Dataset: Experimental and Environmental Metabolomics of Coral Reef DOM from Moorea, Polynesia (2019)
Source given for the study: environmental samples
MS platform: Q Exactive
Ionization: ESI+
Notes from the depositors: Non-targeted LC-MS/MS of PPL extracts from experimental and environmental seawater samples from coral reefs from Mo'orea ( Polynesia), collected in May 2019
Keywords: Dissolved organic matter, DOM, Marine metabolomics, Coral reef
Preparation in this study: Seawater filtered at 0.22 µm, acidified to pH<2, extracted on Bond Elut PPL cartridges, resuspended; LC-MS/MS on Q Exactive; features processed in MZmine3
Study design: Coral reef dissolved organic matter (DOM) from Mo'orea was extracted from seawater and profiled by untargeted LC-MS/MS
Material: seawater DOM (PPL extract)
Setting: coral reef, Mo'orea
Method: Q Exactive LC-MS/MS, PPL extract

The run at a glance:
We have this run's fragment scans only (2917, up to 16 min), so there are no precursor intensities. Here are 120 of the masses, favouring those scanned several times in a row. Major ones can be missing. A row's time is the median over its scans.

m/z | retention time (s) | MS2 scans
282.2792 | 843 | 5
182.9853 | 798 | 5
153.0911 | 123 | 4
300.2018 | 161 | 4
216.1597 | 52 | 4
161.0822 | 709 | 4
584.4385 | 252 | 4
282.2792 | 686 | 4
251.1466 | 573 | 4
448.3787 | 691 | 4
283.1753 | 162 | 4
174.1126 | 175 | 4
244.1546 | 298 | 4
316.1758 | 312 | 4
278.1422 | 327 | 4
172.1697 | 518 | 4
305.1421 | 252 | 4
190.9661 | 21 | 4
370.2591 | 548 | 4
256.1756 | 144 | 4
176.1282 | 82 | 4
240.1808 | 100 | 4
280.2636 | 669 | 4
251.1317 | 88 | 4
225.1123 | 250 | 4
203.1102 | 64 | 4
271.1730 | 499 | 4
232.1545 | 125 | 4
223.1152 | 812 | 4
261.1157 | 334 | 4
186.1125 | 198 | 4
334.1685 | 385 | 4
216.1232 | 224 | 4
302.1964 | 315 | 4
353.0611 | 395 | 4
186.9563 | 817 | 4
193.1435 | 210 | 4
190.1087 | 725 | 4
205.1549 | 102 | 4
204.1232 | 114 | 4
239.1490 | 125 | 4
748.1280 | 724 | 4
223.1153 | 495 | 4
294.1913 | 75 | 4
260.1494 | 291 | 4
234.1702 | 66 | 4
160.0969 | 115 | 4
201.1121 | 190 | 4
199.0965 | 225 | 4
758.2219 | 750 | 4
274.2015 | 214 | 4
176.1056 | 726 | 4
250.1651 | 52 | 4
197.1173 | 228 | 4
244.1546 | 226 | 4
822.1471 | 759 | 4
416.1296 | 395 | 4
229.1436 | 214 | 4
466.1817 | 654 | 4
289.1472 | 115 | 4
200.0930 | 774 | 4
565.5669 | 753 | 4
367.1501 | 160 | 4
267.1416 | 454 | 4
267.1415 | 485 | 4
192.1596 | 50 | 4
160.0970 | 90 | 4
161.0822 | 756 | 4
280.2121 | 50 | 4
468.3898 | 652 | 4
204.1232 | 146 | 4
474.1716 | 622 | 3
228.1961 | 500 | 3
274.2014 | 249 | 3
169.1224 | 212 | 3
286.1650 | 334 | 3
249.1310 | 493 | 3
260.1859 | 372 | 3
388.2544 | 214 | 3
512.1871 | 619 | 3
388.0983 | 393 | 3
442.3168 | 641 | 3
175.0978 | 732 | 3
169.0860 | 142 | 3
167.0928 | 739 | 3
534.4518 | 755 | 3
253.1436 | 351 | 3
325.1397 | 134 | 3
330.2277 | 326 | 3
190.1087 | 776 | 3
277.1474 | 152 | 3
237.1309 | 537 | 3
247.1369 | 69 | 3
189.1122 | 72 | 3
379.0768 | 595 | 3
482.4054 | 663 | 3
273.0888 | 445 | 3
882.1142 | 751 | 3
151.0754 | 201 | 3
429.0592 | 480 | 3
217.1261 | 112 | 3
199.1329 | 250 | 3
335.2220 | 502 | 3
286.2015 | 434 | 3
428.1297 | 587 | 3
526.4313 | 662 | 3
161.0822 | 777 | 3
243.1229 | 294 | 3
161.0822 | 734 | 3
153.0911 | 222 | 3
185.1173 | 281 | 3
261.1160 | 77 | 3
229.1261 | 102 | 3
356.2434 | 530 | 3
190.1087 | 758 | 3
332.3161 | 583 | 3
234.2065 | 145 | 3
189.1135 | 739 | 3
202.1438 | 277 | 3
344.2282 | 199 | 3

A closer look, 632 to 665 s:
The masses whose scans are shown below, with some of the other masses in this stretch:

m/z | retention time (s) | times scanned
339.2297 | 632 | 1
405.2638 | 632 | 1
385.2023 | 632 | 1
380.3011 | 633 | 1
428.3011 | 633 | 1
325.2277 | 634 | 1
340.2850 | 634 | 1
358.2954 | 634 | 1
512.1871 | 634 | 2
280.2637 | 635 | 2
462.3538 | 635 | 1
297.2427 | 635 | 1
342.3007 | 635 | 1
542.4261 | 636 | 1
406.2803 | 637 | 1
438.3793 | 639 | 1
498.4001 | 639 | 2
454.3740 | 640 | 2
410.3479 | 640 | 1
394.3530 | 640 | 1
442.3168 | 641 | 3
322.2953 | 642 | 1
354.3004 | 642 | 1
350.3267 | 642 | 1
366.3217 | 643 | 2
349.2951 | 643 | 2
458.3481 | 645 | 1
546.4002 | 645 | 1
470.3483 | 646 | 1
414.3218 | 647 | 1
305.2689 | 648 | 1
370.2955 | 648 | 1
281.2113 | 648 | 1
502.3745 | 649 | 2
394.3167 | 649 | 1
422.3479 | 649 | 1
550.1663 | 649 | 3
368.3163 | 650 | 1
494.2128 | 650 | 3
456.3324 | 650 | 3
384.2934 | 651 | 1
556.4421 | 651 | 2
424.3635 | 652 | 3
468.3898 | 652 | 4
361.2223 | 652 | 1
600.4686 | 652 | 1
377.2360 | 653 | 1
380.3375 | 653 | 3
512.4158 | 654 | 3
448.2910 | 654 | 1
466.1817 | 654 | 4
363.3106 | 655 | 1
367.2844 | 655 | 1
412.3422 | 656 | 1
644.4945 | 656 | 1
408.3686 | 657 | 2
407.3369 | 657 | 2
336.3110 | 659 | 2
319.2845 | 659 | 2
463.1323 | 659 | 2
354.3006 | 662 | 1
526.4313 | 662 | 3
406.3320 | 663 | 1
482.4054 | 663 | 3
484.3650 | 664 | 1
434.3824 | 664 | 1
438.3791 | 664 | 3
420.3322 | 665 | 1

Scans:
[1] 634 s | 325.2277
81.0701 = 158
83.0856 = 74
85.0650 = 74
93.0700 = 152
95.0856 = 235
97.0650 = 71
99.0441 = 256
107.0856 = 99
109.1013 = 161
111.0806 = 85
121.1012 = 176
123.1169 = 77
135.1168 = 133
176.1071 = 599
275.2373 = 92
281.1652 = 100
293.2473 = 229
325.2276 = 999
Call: Composition C21H29N2O+; not identified further. Class: Benzene and substituted derivatives.
Fragment ions:
m/z 325.2276 precursor
m/z 281.1652 C18H21N2O+ (C3H8 lost)
m/z 176.1071 C11H14NO+
m/z 135.1168 C10H15+
m/z 123.1169 C9H15+
m/z 111.0806 C7H11O+
m/z 109.1013 C8H13+
m/z 107.0856 C8H11+
m/z 97.0650 C6H9O+
m/z 95.0856 C7H11+
m/z 93.0700 C7H9+
m/z 85.0650 C5H9O+
m/z 83.0856 C6H11+
m/z 81.0701 C6H9+

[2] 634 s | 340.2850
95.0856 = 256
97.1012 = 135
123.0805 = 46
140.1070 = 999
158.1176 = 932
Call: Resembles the [M+H]+ spectrum of GABA-C12:0 (CCCCCCCCCCCC(=O)NCCCC(=O)O, m/z 286.2377); the precursor differs by +C4H6. 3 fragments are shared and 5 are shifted. Formula C20H37NO3, [M+H]+. Treat the relationship as a lead only.
Fragment ions:
m/z 158.1176 C8H16NO2+
m/z 140.1070 C8H14NO+
m/z 97.1012 C7H13+
m/z 95.0856 C7H11+

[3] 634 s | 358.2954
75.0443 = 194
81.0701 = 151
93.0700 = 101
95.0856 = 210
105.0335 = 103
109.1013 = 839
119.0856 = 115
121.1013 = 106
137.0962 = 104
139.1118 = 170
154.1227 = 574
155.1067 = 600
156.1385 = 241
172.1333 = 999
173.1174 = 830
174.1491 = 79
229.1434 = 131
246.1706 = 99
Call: Composition C20H40NO4+; not identified further.
Fragment ions:
m/z 246.1706 C12H24NO4+
m/z 229.1434 C12H21O4+
m/z 174.1491 C9H20NO2+
m/z 173.1174 C9H17O3+
m/z 172.1333 C9H18NO2+
m/z 156.1385 C9H18NO+
m/z 155.1067 C9H15O2+
m/z 154.1227 C9H16NO+
m/z 139.1118 C9H15O+
m/z 137.0962 C9H13O+
m/z 119.0856 C9H11+
m/z 109.1013 C8H13+
m/z 105.0335 C7H5O+
m/z 95.0856 C7H11+
m/z 93.0700 C7H9+
m/z 81.0701 C6H9+
m/z 75.0443 C3H7O2+

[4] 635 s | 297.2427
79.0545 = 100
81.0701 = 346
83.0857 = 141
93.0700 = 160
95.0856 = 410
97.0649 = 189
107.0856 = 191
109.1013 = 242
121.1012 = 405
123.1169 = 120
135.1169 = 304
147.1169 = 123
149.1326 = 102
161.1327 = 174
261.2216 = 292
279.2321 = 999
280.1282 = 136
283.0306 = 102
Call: Composition C18H33O3+; not identified further.
Fragment ions:
m/z 279.2321 C18H31O2+ (H2O lost)
m/z 261.2216 C18H29O+ (2 H2O lost)
m/z 161.1327 C12H17+
m/z 149.1326 C11H17+
m/z 147.1169 C11H15+
m/z 135.1169 C10H15+
m/z 123.1169 C9H15+
m/z 109.1013 C8H13+
m/z 107.0856 C8H11+
m/z 97.0649 C6H9O+
m/z 95.0856 C7H11+
m/z 93.0700 C7H9+
m/z 83.0857 C6H11+
m/z 81.0701 C6H9+
m/z 79.0545 C6H7+

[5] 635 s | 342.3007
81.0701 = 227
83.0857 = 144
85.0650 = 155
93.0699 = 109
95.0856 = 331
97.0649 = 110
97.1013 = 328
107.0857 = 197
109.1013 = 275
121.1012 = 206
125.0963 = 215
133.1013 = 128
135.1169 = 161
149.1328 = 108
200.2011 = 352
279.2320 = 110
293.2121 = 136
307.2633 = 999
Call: Composition C20H40NO3+; not identified further.
Fragment ions:
m/z 307.2633 C20H35O2+ (H2O + NH3 lost)
m/z 279.2320 C18H31O2+
m/z 200.2011 C12H26NO+
m/z 149.1328 C11H17+
m/z 135.1169 C10H15+
m/z 125.0963 C8H13O+
m/z 109.1013 C8H13+
m/z 107.0857 C8H11+
m/z 97.1013 C7H13+
m/z 97.0649 C6H9O+
m/z 95.0856 C7H11+
m/z 93.0699 C7H9+
m/z 85.0650 C5H9O+
m/z 83.0857 C6H11+
m/z 81.0701 C6H9+

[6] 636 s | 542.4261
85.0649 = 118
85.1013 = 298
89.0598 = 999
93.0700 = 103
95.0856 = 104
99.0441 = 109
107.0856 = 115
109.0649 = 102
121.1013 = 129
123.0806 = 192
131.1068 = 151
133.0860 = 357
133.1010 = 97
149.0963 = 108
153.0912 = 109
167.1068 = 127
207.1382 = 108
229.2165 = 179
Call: C27H60NO9+; most likely C27H56O9 as [M+NH4]+. No structure assigned.
Fragment ions:
m/z 229.2165 C14H29O2+
m/z 207.1382 C13H19O2+
m/z 167.1068 C10H15O2+
m/z 153.0912 C9H13O2+
m/z 131.1068 C7H15O2+
m/z 109.0649 C7H9O+
m/z 107.0856 C8H11+
m/z 99.0441 C5H7O2+
m/z 95.0856 C7H11+
m/z 93.0700 C7H9+
m/z 89.0598 C4H9O2+
m/z 85.1013 C6H13+
m/z 85.0649 C5H9O+

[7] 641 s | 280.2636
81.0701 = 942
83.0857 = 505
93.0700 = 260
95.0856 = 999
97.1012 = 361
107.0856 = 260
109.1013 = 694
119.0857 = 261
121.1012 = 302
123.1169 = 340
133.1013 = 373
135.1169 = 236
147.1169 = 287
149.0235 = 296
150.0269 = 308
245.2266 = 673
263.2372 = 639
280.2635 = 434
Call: Composition C18H34NO+; not identified further.
Fragment ions:
m/z 280.2635 precursor
m/z 263.2372 C18H31O+ (NH3 lost)
m/z 245.2266 C18H29+ (H2O + NH3 lost)
m/z 147.1169 C11H15+
m/z 135.1169 C10H15+
m/z 123.1169 C9H15+
m/z 119.0857 C9H11+
m/z 109.1013 C8H13+
m/z 107.0856 C8H11+
m/z 97.1012 C7H13+
m/z 95.0856 C7H11+
m/z 93.0700 C7H9+
m/z 83.0857 C6H11+
m/z 81.0701 C6H9+

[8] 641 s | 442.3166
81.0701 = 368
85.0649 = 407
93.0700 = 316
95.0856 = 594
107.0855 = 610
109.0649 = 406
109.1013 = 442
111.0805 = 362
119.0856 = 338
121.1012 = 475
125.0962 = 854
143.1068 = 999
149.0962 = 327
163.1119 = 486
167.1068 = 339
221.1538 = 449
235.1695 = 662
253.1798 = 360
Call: Composition C24H44NO6+; not identified further.
Fragment ions:
m/z 253.1798 C15H25O3+
m/z 235.1695 C15H23O2+
m/z 221.1538 C14H21O2+
m/z 167.1068 C10H15O2+
m/z 163.1119 C11H15O+
m/z 143.1068 C8H15O2+
m/z 125.0962 C8H13O+
m/z 119.0856 C9H11+
m/z 111.0805 C7H11O+
m/z 109.1013 C8H13+
m/z 109.0649 C7H9O+
m/z 107.0855 C8H11+
m/z 95.0856 C7H11+
m/z 93.0700 C7H9+
m/z 85.0649 C5H9O+
m/z 81.0701 C6H9+

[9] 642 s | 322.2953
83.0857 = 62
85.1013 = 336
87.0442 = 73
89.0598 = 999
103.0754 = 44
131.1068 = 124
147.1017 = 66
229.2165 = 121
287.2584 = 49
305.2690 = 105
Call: C17H40NO4+; most likely C17H36O4 as [M+NH4]+. No structure assigned. Class: Organooxygen compounds.
Ranked candidates for C17H36O4 [M+NH4]+:
CCCCCCCCCCOCCOCCOCC(C)O (in silico) 0.16
other 0.84
Fragment ions:
m/z 305.2690 C17H37O4+ (NH3 lost)
m/z 287.2584 C17H35O3+ (H2O + NH3 lost)
m/z 229.2165 C14H29O2+
m/z 147.1017 C7H15O3+
m/z 131.1068 C7H15O2+
m/z 103.0754 C5H11O2+
m/z 87.0442 C4H7O2+
m/z 85.1013 C6H13+
m/z 83.0857 C6H11+

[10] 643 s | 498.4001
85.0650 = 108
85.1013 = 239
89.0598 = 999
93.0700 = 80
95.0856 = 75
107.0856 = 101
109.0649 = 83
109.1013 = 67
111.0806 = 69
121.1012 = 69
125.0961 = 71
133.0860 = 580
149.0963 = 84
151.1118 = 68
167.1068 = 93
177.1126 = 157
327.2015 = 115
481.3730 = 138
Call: C25H56NO8+; most likely C25H52O8 as [M+NH4]+. No structure assigned. Class: Organooxygen compounds.
Ranked candidates for C25H52O8 [M+NH4]+:
CCCCCCCCCCCOCCOCCOCCOCCOCCOCCOCCO 0.37
other 0.63
Fragment ions:
m/z 481.3730 C25H53O8+ (NH3 lost)
m/z 327.2015 C14H31O8+
m/z 177.1126 C8H17O4+
m/z 167.1068 C10H15O2+
m/z 151.1118 C10H15O+
m/z 125.0961 C8H13O+
m/z 111.0806 C7H11O+
m/z 109.1013 C8H13+
m/z 109.0649 C7H9O+
m/z 107.0856 C8H11+
m/z 95.0856 C7H11+
m/z 93.0700 C7H9+
m/z 89.0598 C4H9O2+
m/z 85.1013 C6H13+
m/z 85.0650 C5H9O+

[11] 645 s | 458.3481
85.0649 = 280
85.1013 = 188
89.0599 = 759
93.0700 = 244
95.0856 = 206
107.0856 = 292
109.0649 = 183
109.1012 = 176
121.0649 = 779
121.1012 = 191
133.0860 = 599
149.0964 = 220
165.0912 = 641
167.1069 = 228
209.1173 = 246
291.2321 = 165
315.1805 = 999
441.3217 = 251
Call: Composition C25H48NO6+; not identified further.
Fragment ions:
m/z 441.3217 C25H45O6+ (NH3 lost)
m/z 315.1805 C16H27O6+
m/z 209.1173 C12H17O3+
m/z 167.1069 C10H15O2+
m/z 165.0912 C10H13O2+
m/z 121.0649 C8H9O+
m/z 109.1012 C8H13+
m/z 109.0649 C7H9O+
m/z 107.0856 C8H11+
m/z 95.0856 C7H11+
m/z 93.0700 C7H9+
m/z 85.1013 C6H13+
m/z 85.0649 C5H9O+

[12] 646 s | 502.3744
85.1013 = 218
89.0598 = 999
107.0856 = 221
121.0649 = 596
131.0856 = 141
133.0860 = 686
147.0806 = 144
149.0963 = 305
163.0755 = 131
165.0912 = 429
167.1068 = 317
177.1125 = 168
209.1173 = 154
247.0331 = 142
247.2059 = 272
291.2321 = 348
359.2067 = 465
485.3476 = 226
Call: Composition C27H52NO7+; not identified further.
Fragment ions:
m/z 485.3476 C27H49O7+ (NH3 lost)
m/z 359.2067 C18H31O7+
m/z 247.2059 C17H27O+
m/z 209.1173 C12H17O3+
m/z 167.1068 C10H15O2+
m/z 165.0912 C10H13O2+
m/z 163.0755 C10H11O2+
m/z 147.0806 C10H11O+
m/z 131.0856 C10H11+
m/z 121.0649 C8H9O+
m/z 107.0856 C8H11+
m/z 85.1013 C6H13+

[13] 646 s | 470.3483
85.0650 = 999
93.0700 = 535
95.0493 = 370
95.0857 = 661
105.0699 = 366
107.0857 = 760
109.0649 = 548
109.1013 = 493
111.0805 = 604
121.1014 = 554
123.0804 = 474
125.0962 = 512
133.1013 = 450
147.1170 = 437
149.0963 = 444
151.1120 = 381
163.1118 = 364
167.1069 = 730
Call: C26H48NO6+; most likely C26H44O6 as [M+NH4]+. No structure assigned.
Fragment ions:
m/z 167.1069 C10H15O2+
m/z 163.1118 C11H15O+
m/z 151.1120 C10H15O+
m/z 147.1170 C11H15+
m/z 125.0962 C8H13O+
m/z 111.0805 C7H11O+
m/z 109.1013 C8H13+
m/z 109.0649 C7H9O+
m/z 107.0857 C8H11+
m/z 105.0699 C8H9+
m/z 95.0857 C7H11+
m/z 95.0493 C6H7O+
m/z 93.0700 C7H9+
m/z 85.0650 C5H9O+

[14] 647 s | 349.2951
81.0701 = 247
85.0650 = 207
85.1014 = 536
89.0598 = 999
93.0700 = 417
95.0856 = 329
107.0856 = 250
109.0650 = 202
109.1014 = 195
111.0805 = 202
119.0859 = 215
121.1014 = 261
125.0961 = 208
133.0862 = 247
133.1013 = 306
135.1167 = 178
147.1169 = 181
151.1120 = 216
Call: C19H41O5+; most likely C19H40O5 as [M+H]+. No structure assigned. Class: Organooxygen compounds.
Ranked candidates for C19H40O5 [M+H]+:
2-[2-[2-(2-undecoxyethoxy)ethoxy]ethoxy]ethanol, CCCCCCCCCCCOCCOCCOCCOCCO 0.11
other 0.89
Fragment ions:
m/z 151.1120 C10H15O+
m/z 147.1169 C11H15+
m/z 135.1167 C10H15+
m/z 125.0961 C8H13O+
m/z 119.0859 C9H11+
m/z 111.0805 C7H11O+
m/z 109.1014 C8H13+
m/z 109.0650 C7H9O+
m/z 107.0856 C8H11+
m/z 95.0856 C7H11+
m/z 93.0700 C7H9+
m/z 85.1014 C6H13+
m/z 85.0650 C5H9O+
m/z 81.0701 C6H9+

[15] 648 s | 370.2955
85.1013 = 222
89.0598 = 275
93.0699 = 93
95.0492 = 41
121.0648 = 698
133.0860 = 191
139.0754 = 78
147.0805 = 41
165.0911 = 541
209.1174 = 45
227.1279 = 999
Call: C21H40NO4+; most likely C21H36O4 as [M+NH4]+. No structure assigned.
Ranked candidates for C21H36O4 [M+NH4]+:
CCCCCCC(C)(C)c1ccc(OCCOCCOCCO)cc1 0.29
other 0.71
Fragment ions:
m/z 227.1279 C12H19O4+
m/z 165.0911 C10H13O2+
m/z 147.0805 C10H11O+
m/z 139.0754 C8H11O2+
m/z 121.0648 C8H9O+
m/z 95.0492 C6H7O+
m/z 93.0699 C7H9+
m/z 85.1013 C6H13+

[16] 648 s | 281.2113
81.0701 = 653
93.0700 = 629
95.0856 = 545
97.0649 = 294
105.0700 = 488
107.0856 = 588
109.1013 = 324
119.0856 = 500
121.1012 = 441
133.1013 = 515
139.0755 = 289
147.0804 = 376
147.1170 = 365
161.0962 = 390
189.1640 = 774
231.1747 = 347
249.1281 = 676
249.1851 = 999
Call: Composition C17H29O3+; not identified further.
Fragment ions:
m/z 249.1851 C16H25O2+ (CH4O lost)
m/z 231.1747 C16H23O+
m/z 189.1640 C14H21+ (C3H8O3 lost)
m/z 147.1170 C11H15+
m/z 147.0804 C10H11O+
m/z 139.0755 C8H11O2+
m/z 119.0856 C9H11+
m/z 109.1013 C8H13+
m/z 107.0856 C8H11+
m/z 105.0700 C8H9+
m/z 97.0649 C6H9O+
m/z 95.0856 C7H11+
m/z 93.0700 C7H9+
m/z 81.0701 C6H9+

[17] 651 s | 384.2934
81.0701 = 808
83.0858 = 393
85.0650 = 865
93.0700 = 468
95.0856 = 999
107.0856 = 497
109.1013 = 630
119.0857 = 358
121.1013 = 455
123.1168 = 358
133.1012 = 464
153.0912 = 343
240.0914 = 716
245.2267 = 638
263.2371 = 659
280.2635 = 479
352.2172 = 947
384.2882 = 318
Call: Fragments with one fitting formula: 153.0912 C9H13O2+, 123.1168 C9H15+, 119.0857 C9H11+, 109.1013 C8H13+, 107.0856 C8H11+, 95.0856 C7H11+, 93.0700 C7H9+, 85.0650 C5H9O+, 83.0858 C6H11+, 81.0701 C6H9+.

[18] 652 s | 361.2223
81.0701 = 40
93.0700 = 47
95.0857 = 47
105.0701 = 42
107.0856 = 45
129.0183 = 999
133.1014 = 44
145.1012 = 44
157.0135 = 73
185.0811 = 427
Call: Tributyl citrate, CCCCOC(=O)CC(O)(CC(=O)OCCCC)C(=O)OCCCC or a close isomer (C18H32O7, [M+H]+).
Ranked candidates for C18H32O7 [M+H]+:
Tributyl citrate, CCCCOC(=O)CC(O)(CC(=O)OCCCC)C(=O)OCCCC 0.29
tris(2-methylpropyl) 2-hydroxypropane-1,2,3-tricarboxylate, CC(C)COC(=O)CC(O)(CC(=O)OCC(C)C)C(=O)OCC(C)C 0.04
other 0.67
Fragment ions:
m/z 185.0811 C9H13O4+
m/z 157.0135 C6H5O5+
m/z 145.1012 C11H13+
m/z 129.0183 C5H5O4+
m/z 107.0856 C8H11+
m/z 105.0701 C8H9+
m/z 95.0857 C7H11+
m/z 93.0700 C7H9+
m/z 81.0701 C6H9+

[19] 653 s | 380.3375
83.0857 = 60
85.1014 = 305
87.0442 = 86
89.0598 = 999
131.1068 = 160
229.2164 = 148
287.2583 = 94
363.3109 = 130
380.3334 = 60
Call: 3,6,9,12-Tetraoxatetracosan-1-ol, CCCCCCCCCCCCOCCOCCOCCOCCO or a close isomer (C20H42O5, [M+NH4]+).
Ranked candidates for C20H42O5 [M+NH4]+:
3,6,9,12-Tetraoxatetracosan-1-ol, CCCCCCCCCCCCOCCOCCOCCOCCO 0.33
CCCCCCCCCCOCCOCCOCC(C)OCC(C)O (in silico) 0.07
other 0.60
Fragment ions:
m/z 380.3334 precursor
m/z 363.3109 C20H43O5+ (NH3 lost)
m/z 287.2583 C17H35O3+
m/z 131.1068 C7H15O2+
m/z 87.0442 C4H7O2+
m/z 85.1014 C6H13+
m/z 83.0857 C6H11+

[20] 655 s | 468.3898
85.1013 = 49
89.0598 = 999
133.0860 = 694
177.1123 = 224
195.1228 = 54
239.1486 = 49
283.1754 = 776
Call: C24H54NO7+; most likely C24H50O7 as [M+NH4]+. No structure assigned. Class: Organooxygen compounds.
Ranked candidates for C24H50O7 [M+NH4]+:
Hexaethylene glycol monododecyl ether, CCCCCCCCCCCCOCCOCCOCCOCCOCCOCCO 0.38
CCCCCCCCCCC(C)OCCOCCOCCOCCOCCOCCO (in silico) 0.05
other 0.57
Fragment ions:
m/z 283.1754 C12H27O7+
m/z 239.1486 C10H23O6+
m/z 195.1228 C8H19O5+
m/z 85.1013 C6H13+

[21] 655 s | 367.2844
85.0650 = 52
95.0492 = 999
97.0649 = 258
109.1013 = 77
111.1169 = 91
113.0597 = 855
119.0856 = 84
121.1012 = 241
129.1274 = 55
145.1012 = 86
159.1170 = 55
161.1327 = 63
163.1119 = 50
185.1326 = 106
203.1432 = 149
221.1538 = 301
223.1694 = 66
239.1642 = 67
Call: Composition C22H39O4+; not identified further.
Fragment ions:
m/z 239.1642 C14H23O3+
m/z 223.1694 C14H23O2+
m/z 221.1538 C14H21O2+
m/z 185.1326 C14H17+
m/z 163.1119 C11H15O+
m/z 161.1327 C12H17+
m/z 159.1170 C12H15+
m/z 145.1012 C11H13+
m/z 129.1274 C8H17O+
m/z 119.0856 C9H11+
m/z 113.0597 C6H9O2+
m/z 111.1169 C8H15+
m/z 109.1013 C8H13+
m/z 97.0649 C6H9O+
m/z 95.0492 C6H7O+
m/z 85.0650 C5H9O+

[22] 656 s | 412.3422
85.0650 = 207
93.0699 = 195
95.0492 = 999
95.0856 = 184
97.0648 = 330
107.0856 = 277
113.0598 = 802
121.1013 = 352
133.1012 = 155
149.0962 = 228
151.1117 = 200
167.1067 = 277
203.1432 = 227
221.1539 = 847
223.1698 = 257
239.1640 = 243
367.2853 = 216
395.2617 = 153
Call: Composition C24H46NO4+; not identified further.
Fragment ions:
m/z 367.2853 C22H39O4+ (C2H7N lost)
m/z 239.1640 C14H23O3+
m/z 223.1698 C14H23O2+
m/z 221.1539 C14H21O2+
m/z 203.1432 C14H19O+
m/z 167.1067 C10H15O2+
m/z 151.1117 C10H15O+
m/z 113.0598 C6H9O2+
m/z 107.0856 C8H11+
m/z 97.0648 C6H9O+
m/z 95.0856 C7H11+
m/z 95.0492 C6H7O+
m/z 93.0699 C7H9+
m/z 85.0650 C5H9O+

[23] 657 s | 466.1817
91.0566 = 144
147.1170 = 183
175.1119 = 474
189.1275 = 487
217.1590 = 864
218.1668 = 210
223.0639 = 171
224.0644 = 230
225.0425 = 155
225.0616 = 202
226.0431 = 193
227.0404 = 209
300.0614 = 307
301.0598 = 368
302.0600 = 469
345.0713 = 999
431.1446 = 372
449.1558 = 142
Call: Precursor loses NH3 to 449.1558, H2O + NH3 to 431.1446. Fragments with one fitting formula: 147.1170 C11H15+.

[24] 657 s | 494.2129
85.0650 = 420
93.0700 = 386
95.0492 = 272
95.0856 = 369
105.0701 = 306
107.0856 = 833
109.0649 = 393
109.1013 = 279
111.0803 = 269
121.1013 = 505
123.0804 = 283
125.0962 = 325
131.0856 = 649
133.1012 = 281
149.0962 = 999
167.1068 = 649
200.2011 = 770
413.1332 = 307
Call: Fragments with one fitting formula: 167.1068 C10H15O2+, 131.0856 C10H11+, 125.0962 C8H13O+, 111.0803 C7H11O+, 109.1013 C8H13+, 109.0649 C7H9O+, 107.0856 C8H11+, 105.0701 C8H9+, 95.0856 C7H11+, 95.0492 C6H7O+, 93.0700 C7H9+, 85.0650 C5H9O+.

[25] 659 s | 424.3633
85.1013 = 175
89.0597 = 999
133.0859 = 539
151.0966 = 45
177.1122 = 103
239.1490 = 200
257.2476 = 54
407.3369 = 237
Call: Likely Laureth-5, CCCCCCCCCCCCOCCOCCOCCOCCOCCO or a close isomer (C22H46O6, [M+NH4]+).
Fragment ions:
m/z 407.3369 C22H47O6+ (NH3 lost)
m/z 239.1490 C10H23O6+
m/z 151.0966 C6H15O4+
m/z 85.1013 C6H13+

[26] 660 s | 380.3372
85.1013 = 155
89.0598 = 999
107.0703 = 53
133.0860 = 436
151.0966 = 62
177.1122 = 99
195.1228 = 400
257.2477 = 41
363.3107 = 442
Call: Likely 3,6,9,12-Tetraoxatetracosan-1-ol, CCCCCCCCCCCCOCCOCCOCCOCCO or a close isomer (C20H42O5, [M+NH4]+).
Fragment ions:
m/z 363.3107 C20H43O5+ (NH3 lost)
m/z 195.1228 C8H19O5+
m/z 151.0966 C6H15O4+
m/z 107.0703 C4H11O3+
m/z 85.1013 C6H13+

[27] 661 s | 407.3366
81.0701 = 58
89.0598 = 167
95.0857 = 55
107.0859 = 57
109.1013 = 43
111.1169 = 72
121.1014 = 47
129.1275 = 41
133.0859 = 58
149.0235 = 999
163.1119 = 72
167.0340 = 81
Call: Composition C22H47O6+; not identified further.

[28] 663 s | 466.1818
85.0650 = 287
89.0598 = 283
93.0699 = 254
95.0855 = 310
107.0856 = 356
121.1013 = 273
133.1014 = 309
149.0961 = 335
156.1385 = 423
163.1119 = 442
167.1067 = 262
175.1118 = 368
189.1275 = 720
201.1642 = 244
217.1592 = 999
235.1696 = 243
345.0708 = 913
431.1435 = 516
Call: Fragments with one fitting formula: 163.1119 C11H15O+, 156.1385 C9H18NO+, 107.0856 C8H11+, 95.0855 C7H11+, 93.0699 C7H9+, 89.0598 C4H9O2+, 85.0650 C5H9O+. Possible markers: 89.0598 (polyethylene glycol unit).

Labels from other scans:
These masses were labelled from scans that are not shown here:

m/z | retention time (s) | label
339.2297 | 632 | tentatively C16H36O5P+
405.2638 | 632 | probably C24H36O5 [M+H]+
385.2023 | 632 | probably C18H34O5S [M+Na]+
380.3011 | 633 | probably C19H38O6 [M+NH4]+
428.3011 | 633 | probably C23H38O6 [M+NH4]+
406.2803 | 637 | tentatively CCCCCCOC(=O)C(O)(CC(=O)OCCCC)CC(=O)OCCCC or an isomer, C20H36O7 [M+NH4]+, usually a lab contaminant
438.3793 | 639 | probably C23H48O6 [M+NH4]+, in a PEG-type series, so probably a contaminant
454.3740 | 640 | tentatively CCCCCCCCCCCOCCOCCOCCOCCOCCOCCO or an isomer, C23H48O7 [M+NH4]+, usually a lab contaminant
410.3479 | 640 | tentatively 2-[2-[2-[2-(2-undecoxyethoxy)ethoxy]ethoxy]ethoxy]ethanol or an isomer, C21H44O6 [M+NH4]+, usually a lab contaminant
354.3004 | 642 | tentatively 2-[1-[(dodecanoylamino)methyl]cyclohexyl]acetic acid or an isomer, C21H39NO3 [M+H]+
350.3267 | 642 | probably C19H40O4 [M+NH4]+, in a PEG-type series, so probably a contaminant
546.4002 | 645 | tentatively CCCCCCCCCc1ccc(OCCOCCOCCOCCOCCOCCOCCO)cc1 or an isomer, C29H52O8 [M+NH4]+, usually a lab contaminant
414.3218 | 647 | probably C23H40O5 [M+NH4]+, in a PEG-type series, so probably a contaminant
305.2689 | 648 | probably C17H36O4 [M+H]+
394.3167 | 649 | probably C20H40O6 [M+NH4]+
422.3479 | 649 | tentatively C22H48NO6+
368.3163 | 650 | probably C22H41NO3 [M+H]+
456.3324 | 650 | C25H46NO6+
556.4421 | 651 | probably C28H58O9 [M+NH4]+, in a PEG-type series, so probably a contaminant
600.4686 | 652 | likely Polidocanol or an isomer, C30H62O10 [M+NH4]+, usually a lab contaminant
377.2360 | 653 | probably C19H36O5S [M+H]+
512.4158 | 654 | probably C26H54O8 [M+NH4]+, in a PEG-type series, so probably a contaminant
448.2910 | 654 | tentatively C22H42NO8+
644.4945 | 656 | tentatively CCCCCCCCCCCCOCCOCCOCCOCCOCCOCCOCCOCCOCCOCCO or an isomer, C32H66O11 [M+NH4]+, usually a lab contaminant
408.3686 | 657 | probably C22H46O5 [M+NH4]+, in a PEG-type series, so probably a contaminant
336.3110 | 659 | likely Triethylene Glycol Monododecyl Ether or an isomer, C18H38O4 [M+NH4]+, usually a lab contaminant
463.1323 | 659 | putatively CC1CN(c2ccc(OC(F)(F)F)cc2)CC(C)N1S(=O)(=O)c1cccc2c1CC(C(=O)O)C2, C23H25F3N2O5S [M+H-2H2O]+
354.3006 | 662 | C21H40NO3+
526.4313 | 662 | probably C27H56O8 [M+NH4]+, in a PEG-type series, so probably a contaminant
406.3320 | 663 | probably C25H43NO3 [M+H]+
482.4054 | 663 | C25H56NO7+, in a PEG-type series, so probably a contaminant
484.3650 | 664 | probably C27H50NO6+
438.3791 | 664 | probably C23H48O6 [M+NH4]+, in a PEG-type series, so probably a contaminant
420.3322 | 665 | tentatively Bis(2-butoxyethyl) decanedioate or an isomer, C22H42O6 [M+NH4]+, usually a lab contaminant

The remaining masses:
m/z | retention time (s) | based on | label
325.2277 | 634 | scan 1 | C21H29N2O+
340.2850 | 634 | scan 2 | probably C20H37NO3 [M+H]+
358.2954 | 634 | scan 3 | C20H40NO4+
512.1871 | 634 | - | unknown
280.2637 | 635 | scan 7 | C18H34NO+
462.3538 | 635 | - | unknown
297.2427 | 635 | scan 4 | C18H33O3+
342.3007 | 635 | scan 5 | C20H40NO3+
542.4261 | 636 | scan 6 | probably C27H56O9 [M+NH4]+, in a PEG-type series, so probably a contaminant
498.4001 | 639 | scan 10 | probably C25H52O8 [M+NH4]+, in a PEG-type series, so probably a contaminant
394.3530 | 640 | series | likely an ethoxylated polymer, one of a series 44.026 Da apart in neutral mass
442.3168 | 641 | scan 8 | C24H44NO6+
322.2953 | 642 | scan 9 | probably C17H36O4 [M+NH4]+, in a PEG-type series, so probably a contaminant
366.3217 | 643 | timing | probably [M+NH4]+ of the molecule that gives 349.2951 (C19H40O5)
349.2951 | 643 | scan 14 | probably C19H40O5 [M+H]+
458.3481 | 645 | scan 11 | C25H48NO6+, in a PEG-type series, so probably a contaminant
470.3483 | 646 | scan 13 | probably C26H44O6 [M+NH4]+
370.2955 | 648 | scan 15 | probably C21H36O4 [M+NH4]+, in a PEG-type series, so probably a contaminant
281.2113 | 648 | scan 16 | C17H29O3+
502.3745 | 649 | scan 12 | C27H52NO7+, in a PEG-type series, so probably a contaminant
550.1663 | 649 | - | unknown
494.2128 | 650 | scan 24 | unknown
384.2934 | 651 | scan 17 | unknown
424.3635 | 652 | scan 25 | likely Laureth-5 or an isomer, C22H46O6 [M+NH4]+, usually a lab contaminant
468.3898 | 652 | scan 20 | probably C24H50O7 [M+NH4]+, in a PEG-type series, so probably a contaminant
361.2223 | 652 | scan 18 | Tributyl citrate or an isomer, C18H32O7 [M+H]+, usually a lab contaminant
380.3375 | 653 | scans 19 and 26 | 3,6,9,12-Tetraoxatetracosan-1-ol or an isomer, C20H42O5 [M+NH4]+, usually a lab contaminant
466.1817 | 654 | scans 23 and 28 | unknown
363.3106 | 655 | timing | probably [M+H]+ of the molecule that gives 380.3375 (3,6,9,12-Tetraoxatetracosan-1-ol or an isomer), usually a lab contaminant
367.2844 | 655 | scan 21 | C22H39O4+
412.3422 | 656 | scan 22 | C24H46NO4+
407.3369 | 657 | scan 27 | probably C22H47O6+
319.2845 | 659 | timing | probably [M+H]+ of the molecule that gives 336.3110 (likely Triethylene Glycol Monododecyl Ether or an isomer), usually a lab contaminant
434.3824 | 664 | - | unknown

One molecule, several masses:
- At 643 s, 2 masses probably come from one molecule, C19H40O5: 349.2951 [M+H]+ and 366.3217 [M+NH4]+.
- At 653 s, 2 masses probably come from one molecule, 3,6,9,12-Tetraoxatetracosan-1-ol or an isomer (C20H42O5), usually a lab contaminant: 380.3375 [M+NH4]+ and 363.3106 [M+H]+.
- At 659 s, 2 masses probably come from one molecule, likely Triethylene Glycol Monododecyl Ether or an isomer (C18H38O4), usually a lab contaminant: 336.3110 [M+NH4]+ and 319.2845 [M+H]+.